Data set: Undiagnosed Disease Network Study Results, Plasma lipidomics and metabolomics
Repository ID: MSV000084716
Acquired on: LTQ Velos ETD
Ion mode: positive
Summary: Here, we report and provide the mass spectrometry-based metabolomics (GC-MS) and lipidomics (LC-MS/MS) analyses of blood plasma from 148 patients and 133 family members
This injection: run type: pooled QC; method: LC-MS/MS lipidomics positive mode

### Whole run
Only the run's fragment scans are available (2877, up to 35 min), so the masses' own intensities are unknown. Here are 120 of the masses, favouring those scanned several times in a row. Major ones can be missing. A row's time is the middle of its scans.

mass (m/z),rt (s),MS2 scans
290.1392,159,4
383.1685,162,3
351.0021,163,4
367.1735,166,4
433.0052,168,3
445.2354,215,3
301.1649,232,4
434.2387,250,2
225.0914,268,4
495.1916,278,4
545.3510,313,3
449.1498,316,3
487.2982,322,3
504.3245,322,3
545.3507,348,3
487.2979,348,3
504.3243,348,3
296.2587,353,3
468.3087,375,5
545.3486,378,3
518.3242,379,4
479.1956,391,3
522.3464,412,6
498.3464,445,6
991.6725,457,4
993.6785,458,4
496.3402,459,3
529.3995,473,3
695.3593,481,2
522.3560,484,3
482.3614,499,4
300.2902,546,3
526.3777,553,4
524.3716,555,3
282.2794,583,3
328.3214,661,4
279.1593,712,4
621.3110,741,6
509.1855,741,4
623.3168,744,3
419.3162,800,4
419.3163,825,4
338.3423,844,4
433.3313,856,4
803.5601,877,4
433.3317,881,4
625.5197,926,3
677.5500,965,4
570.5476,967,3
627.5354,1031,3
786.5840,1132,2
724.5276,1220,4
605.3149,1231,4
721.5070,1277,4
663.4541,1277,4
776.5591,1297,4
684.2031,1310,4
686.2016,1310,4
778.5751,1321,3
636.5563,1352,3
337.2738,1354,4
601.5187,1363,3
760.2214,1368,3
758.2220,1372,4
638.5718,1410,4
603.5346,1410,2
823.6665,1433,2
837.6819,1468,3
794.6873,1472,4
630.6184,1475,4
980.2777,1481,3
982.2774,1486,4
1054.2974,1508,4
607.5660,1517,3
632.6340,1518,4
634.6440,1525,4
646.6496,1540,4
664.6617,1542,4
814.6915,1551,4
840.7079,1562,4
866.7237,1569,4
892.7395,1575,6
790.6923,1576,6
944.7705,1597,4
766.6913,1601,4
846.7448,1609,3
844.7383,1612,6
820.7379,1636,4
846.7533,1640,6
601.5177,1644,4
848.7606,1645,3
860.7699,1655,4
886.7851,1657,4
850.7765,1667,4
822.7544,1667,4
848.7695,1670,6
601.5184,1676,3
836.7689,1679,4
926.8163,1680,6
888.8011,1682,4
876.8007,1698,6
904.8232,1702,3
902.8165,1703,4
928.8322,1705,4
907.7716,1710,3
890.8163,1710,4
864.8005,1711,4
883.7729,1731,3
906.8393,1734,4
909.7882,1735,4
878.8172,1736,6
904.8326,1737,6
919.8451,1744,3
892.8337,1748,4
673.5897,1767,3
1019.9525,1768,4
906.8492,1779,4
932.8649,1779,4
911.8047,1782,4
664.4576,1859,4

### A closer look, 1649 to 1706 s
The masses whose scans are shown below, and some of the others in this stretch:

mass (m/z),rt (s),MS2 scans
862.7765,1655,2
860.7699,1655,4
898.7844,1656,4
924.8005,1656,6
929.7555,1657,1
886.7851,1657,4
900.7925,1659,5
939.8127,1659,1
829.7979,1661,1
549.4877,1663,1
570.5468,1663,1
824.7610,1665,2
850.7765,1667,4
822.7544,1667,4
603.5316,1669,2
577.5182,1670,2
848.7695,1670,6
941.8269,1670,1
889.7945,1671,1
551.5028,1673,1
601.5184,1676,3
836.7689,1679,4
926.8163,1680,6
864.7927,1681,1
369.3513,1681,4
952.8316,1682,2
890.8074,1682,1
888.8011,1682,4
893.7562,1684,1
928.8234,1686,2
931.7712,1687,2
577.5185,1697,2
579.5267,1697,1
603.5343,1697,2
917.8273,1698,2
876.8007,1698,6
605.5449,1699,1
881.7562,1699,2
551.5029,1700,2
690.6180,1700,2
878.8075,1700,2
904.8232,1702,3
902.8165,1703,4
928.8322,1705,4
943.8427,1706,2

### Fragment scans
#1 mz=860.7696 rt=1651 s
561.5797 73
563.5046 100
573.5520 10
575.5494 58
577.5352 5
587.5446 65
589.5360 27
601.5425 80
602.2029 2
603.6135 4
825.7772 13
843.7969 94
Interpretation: Ion formula probably C54H102NO6+.

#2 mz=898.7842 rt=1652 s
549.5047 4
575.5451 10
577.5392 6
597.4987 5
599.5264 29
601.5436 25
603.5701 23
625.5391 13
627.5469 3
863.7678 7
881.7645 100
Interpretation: Ion formula probably C57H104NO6+. (p = 0.59).
Peak assignments:
  575.5451 C41H69N+•
  599.5264 C36H71O6+
  601.5436 C39H71NO3+•
  603.5701 C40H75O3+
  625.5391 C38H73O6+

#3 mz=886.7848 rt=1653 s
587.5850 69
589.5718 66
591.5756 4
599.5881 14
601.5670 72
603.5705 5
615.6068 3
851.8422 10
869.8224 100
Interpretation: Ion formula C56H104NO6+; adduct and structure open. This scan alone may not settle the call.

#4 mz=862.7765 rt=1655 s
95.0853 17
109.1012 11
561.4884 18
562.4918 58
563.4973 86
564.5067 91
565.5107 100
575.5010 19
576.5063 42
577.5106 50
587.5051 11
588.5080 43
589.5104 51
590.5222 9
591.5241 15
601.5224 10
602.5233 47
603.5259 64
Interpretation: Ion formula probably C54H102NO6+. What was isolated is the M+2 isotope of that ion.

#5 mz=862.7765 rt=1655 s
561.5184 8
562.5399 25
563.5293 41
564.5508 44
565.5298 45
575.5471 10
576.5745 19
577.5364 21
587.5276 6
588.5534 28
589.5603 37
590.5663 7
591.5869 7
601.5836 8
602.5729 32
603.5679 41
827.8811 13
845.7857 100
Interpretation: Ion formula probably C54H102NO6+. What was isolated is the M+2 isotope of that ion.

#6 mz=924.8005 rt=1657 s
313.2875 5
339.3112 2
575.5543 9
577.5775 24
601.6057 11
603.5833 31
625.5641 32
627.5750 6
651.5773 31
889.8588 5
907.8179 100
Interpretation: Ion formula probably C59H106NO6+. This scan alone may not settle the call.

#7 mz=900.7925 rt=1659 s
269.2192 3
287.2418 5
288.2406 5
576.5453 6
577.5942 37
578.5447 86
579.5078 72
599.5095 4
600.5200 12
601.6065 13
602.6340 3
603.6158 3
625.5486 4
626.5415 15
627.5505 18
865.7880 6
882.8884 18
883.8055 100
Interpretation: Ion formula C57H104NO6+; adduct and structure open. What was isolated is the M+2 isotope of that ion.

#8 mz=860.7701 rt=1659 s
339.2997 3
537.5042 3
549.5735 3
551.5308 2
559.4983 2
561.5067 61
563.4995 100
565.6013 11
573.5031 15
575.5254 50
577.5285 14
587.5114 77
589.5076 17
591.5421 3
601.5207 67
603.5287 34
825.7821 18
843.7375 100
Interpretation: Ion formula C54H102NO6+; adduct and structure open.

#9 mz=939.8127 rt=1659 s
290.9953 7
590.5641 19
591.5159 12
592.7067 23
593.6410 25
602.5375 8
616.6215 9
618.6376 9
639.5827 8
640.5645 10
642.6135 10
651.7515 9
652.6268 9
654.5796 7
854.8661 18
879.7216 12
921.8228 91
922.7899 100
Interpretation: Ion formula probably C59H107N2O6+. Another ion of the same compound would help confirm this.

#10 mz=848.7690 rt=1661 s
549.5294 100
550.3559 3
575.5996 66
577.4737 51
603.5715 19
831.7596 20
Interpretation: Ion formula probably C53H102NO6+.

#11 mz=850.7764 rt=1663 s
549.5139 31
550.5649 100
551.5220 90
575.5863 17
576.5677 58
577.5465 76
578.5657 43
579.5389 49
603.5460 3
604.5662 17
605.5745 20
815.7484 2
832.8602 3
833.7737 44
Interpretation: Ion formula C53H102NO6+; adduct and structure open. What was isolated is the M+2 isotope of that ion.

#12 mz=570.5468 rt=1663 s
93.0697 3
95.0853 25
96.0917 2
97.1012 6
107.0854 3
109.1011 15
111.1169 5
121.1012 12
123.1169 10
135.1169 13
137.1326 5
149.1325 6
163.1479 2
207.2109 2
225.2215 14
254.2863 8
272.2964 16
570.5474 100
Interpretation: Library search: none. No formula scored well. Small ions: 163.1479 C12H19+, 149.1325 C11H17+, 137.1326 C10H17+, 135.1169 C10H15+, 123.1169 C9H15+, 121.1012 C9H13+, 111.1169 C8H15+, 109.1011 C8H13+, 107.0854 C8H11+, 97.1012 C7H13+, 95.0853 C7H11+, 93.0697 C7H9+.

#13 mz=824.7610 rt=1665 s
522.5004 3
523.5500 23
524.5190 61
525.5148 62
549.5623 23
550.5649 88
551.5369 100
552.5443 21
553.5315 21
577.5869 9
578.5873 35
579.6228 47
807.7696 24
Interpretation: Ion formula probably C51H100NO6+. What was isolated is the M+2 isotope of that ion.

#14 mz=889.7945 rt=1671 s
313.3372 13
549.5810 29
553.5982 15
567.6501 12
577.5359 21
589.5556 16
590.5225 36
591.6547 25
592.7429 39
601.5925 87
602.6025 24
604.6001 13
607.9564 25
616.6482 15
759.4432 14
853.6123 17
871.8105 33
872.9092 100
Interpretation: Ion formula probably C55H105N2O6+. Another ion of the same compound would help confirm this.

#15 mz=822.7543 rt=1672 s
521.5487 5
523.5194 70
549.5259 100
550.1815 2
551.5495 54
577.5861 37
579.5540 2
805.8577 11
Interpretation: Ion formula C51H100NO6+; adduct and structure open. This scan alone may not settle the call.

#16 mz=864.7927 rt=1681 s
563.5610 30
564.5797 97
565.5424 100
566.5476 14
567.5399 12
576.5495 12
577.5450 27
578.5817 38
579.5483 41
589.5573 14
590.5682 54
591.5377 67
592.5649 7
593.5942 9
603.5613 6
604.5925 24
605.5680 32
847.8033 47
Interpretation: Ion formula C54H104NO6+; adduct and structure open. What was isolated is the M+2 isotope of that ion.

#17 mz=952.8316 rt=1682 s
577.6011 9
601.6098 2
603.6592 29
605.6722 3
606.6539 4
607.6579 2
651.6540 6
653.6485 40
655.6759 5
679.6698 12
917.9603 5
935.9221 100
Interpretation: Ion formula probably C61H110NO6+. This scan alone may not settle the call. Some main peaks are unassigned, so the spectrum may be mixed.

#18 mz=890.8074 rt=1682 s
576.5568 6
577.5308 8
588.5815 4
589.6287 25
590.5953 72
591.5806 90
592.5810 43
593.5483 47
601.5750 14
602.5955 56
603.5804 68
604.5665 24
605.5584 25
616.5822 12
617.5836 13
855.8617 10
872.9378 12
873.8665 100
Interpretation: Ion formula probably C56H106NO6+. What was isolated is the M+2 isotope of that ion.

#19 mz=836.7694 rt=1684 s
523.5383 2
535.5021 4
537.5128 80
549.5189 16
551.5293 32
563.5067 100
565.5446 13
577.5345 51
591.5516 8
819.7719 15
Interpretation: Ion formula C52H102NO6+; adduct and structure open.

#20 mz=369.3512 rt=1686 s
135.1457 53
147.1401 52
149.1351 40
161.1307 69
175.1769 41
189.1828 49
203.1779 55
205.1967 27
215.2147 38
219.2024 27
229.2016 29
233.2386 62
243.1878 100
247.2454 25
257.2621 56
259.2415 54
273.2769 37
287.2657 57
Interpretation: Ion formula probably C27H45+. This scan alone may not settle the call. Some main peaks are unassigned, so the spectrum may be mixed.

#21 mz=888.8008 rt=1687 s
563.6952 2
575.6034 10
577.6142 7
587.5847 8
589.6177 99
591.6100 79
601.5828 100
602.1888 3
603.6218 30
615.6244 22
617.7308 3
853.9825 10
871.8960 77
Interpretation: Ion formula probably C56H106NO6+.

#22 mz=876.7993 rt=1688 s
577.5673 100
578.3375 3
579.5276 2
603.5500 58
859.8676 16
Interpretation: Ion formula C55H106NO6+; adduct and structure open. This scan alone may not settle the call.

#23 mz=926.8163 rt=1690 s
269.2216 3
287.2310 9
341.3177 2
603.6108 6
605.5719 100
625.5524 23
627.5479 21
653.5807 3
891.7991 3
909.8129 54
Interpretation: Ion formula probably C59H108NO6+.

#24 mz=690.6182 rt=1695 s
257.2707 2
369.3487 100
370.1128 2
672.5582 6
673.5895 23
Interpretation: Ion formula probably C47H80NO2+.

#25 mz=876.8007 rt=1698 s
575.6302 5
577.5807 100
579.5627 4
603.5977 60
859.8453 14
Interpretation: Ion formula C55H106NO6+; adduct and structure open. (p = 0.96) Likely class: Glycerolipids. This scan alone may not settle the call.

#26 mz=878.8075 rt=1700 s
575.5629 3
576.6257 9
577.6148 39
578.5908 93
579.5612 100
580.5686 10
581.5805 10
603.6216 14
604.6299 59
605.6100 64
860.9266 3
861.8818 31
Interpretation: Ion formula probably C55H106NO6+. What was isolated is the M+2 isotope of that ion. (p = 0.55)

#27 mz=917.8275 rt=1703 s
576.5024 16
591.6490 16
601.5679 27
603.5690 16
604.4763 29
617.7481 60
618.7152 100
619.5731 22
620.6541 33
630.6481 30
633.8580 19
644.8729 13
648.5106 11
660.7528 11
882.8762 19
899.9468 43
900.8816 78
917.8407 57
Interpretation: Ion formula probably C57H109N2O6+. Another ion of the same compound would help confirm this.

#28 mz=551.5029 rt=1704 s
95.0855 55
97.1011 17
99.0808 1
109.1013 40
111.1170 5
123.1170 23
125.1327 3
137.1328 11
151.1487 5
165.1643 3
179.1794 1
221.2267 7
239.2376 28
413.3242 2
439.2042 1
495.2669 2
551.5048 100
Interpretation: Ion formula C35H67O4+; adduct and structure open. (p = 1.00). Likely class: Glycerolipids.
Peak assignments:
  95.0855 C7H11+
  97.1011 C7H13+
  109.1013 C8H13+
  111.1170 C8H15+
  123.1170 C9H15+
  125.1327 C9H17+
  137.1328 C10H17+
  151.1487 C11H19+
  165.1643 C12H21+
  221.2267 C16H29+
  239.2376 C16H31O+
  551.5048 precursor

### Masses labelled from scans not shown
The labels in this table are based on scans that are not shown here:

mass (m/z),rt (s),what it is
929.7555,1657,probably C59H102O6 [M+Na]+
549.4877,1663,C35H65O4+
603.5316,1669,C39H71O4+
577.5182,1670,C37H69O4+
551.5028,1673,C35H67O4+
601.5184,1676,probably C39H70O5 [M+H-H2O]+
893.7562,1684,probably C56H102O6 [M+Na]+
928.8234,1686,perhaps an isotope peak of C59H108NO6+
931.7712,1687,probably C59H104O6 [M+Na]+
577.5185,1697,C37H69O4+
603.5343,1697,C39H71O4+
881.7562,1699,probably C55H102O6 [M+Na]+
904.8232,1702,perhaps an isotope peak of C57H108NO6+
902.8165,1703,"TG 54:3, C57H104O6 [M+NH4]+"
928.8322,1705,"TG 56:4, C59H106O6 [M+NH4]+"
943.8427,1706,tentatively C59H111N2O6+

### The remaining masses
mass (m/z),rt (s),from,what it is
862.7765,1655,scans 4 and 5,perhaps an isotope peak of C54H102NO6+
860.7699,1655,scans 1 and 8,tentatively C54H102NO6+
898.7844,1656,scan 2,tentatively C57H104NO6+
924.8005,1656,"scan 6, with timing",probably [M+NH4]+ of the molecule that gives 929.7555 (C59H102O6)
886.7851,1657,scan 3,probably C56H104NO6+
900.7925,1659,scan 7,perhaps an isotope peak of C57H104NO6+
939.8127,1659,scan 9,tentatively C59H107N2O6+
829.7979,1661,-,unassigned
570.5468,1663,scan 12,unassigned
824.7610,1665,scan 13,perhaps an isotope peak of C51H100NO6+
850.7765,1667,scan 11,perhaps an isotope peak of C53H102NO6+
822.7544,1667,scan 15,probably C51H100NO6+
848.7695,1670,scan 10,tentatively C53H102NO6+
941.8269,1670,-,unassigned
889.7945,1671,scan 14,tentatively C55H105N2O6+
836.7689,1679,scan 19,probably C52H102NO6+
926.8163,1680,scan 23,tentatively C59H108NO6+
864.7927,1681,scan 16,perhaps an isotope peak of C54H104NO6+
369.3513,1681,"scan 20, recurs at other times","tentatively C27H45+ (the spectrum may be mixed) (perhaps background, or a peak's tail)"
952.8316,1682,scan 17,tentatively C61H110NO6+ (the spectrum may be mixed)
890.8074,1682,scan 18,perhaps an isotope peak of C56H106NO6+
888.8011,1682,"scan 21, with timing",probably [M+NH4]+ of the molecule that gives 893.7562 (C56H102O6)
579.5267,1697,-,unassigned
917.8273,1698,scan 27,tentatively C57H109N2O6+
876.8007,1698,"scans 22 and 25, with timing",probably [M+NH4]+ of the molecule that gives 881.7562 (C55H102O6)
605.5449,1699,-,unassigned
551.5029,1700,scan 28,C35H67O4+
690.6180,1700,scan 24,tentatively C47H80NO2+
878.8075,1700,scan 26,perhaps an isotope peak of C55H106NO6+

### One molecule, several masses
- At 1657 s, 2 masses probably come from one molecule, C59H102O6: 929.7555 [M+Na]+ and 924.8005 [M+NH4]+.
- At 1684 s, 2 masses probably come from one molecule, C56H102O6: 893.7562 [M+Na]+ and 888.8011 [M+NH4]+.
- At 1699 s, 2 masses probably come from one molecule, C55H102O6: 881.7562 [M+Na]+ and 876.8007 [M+NH4]+.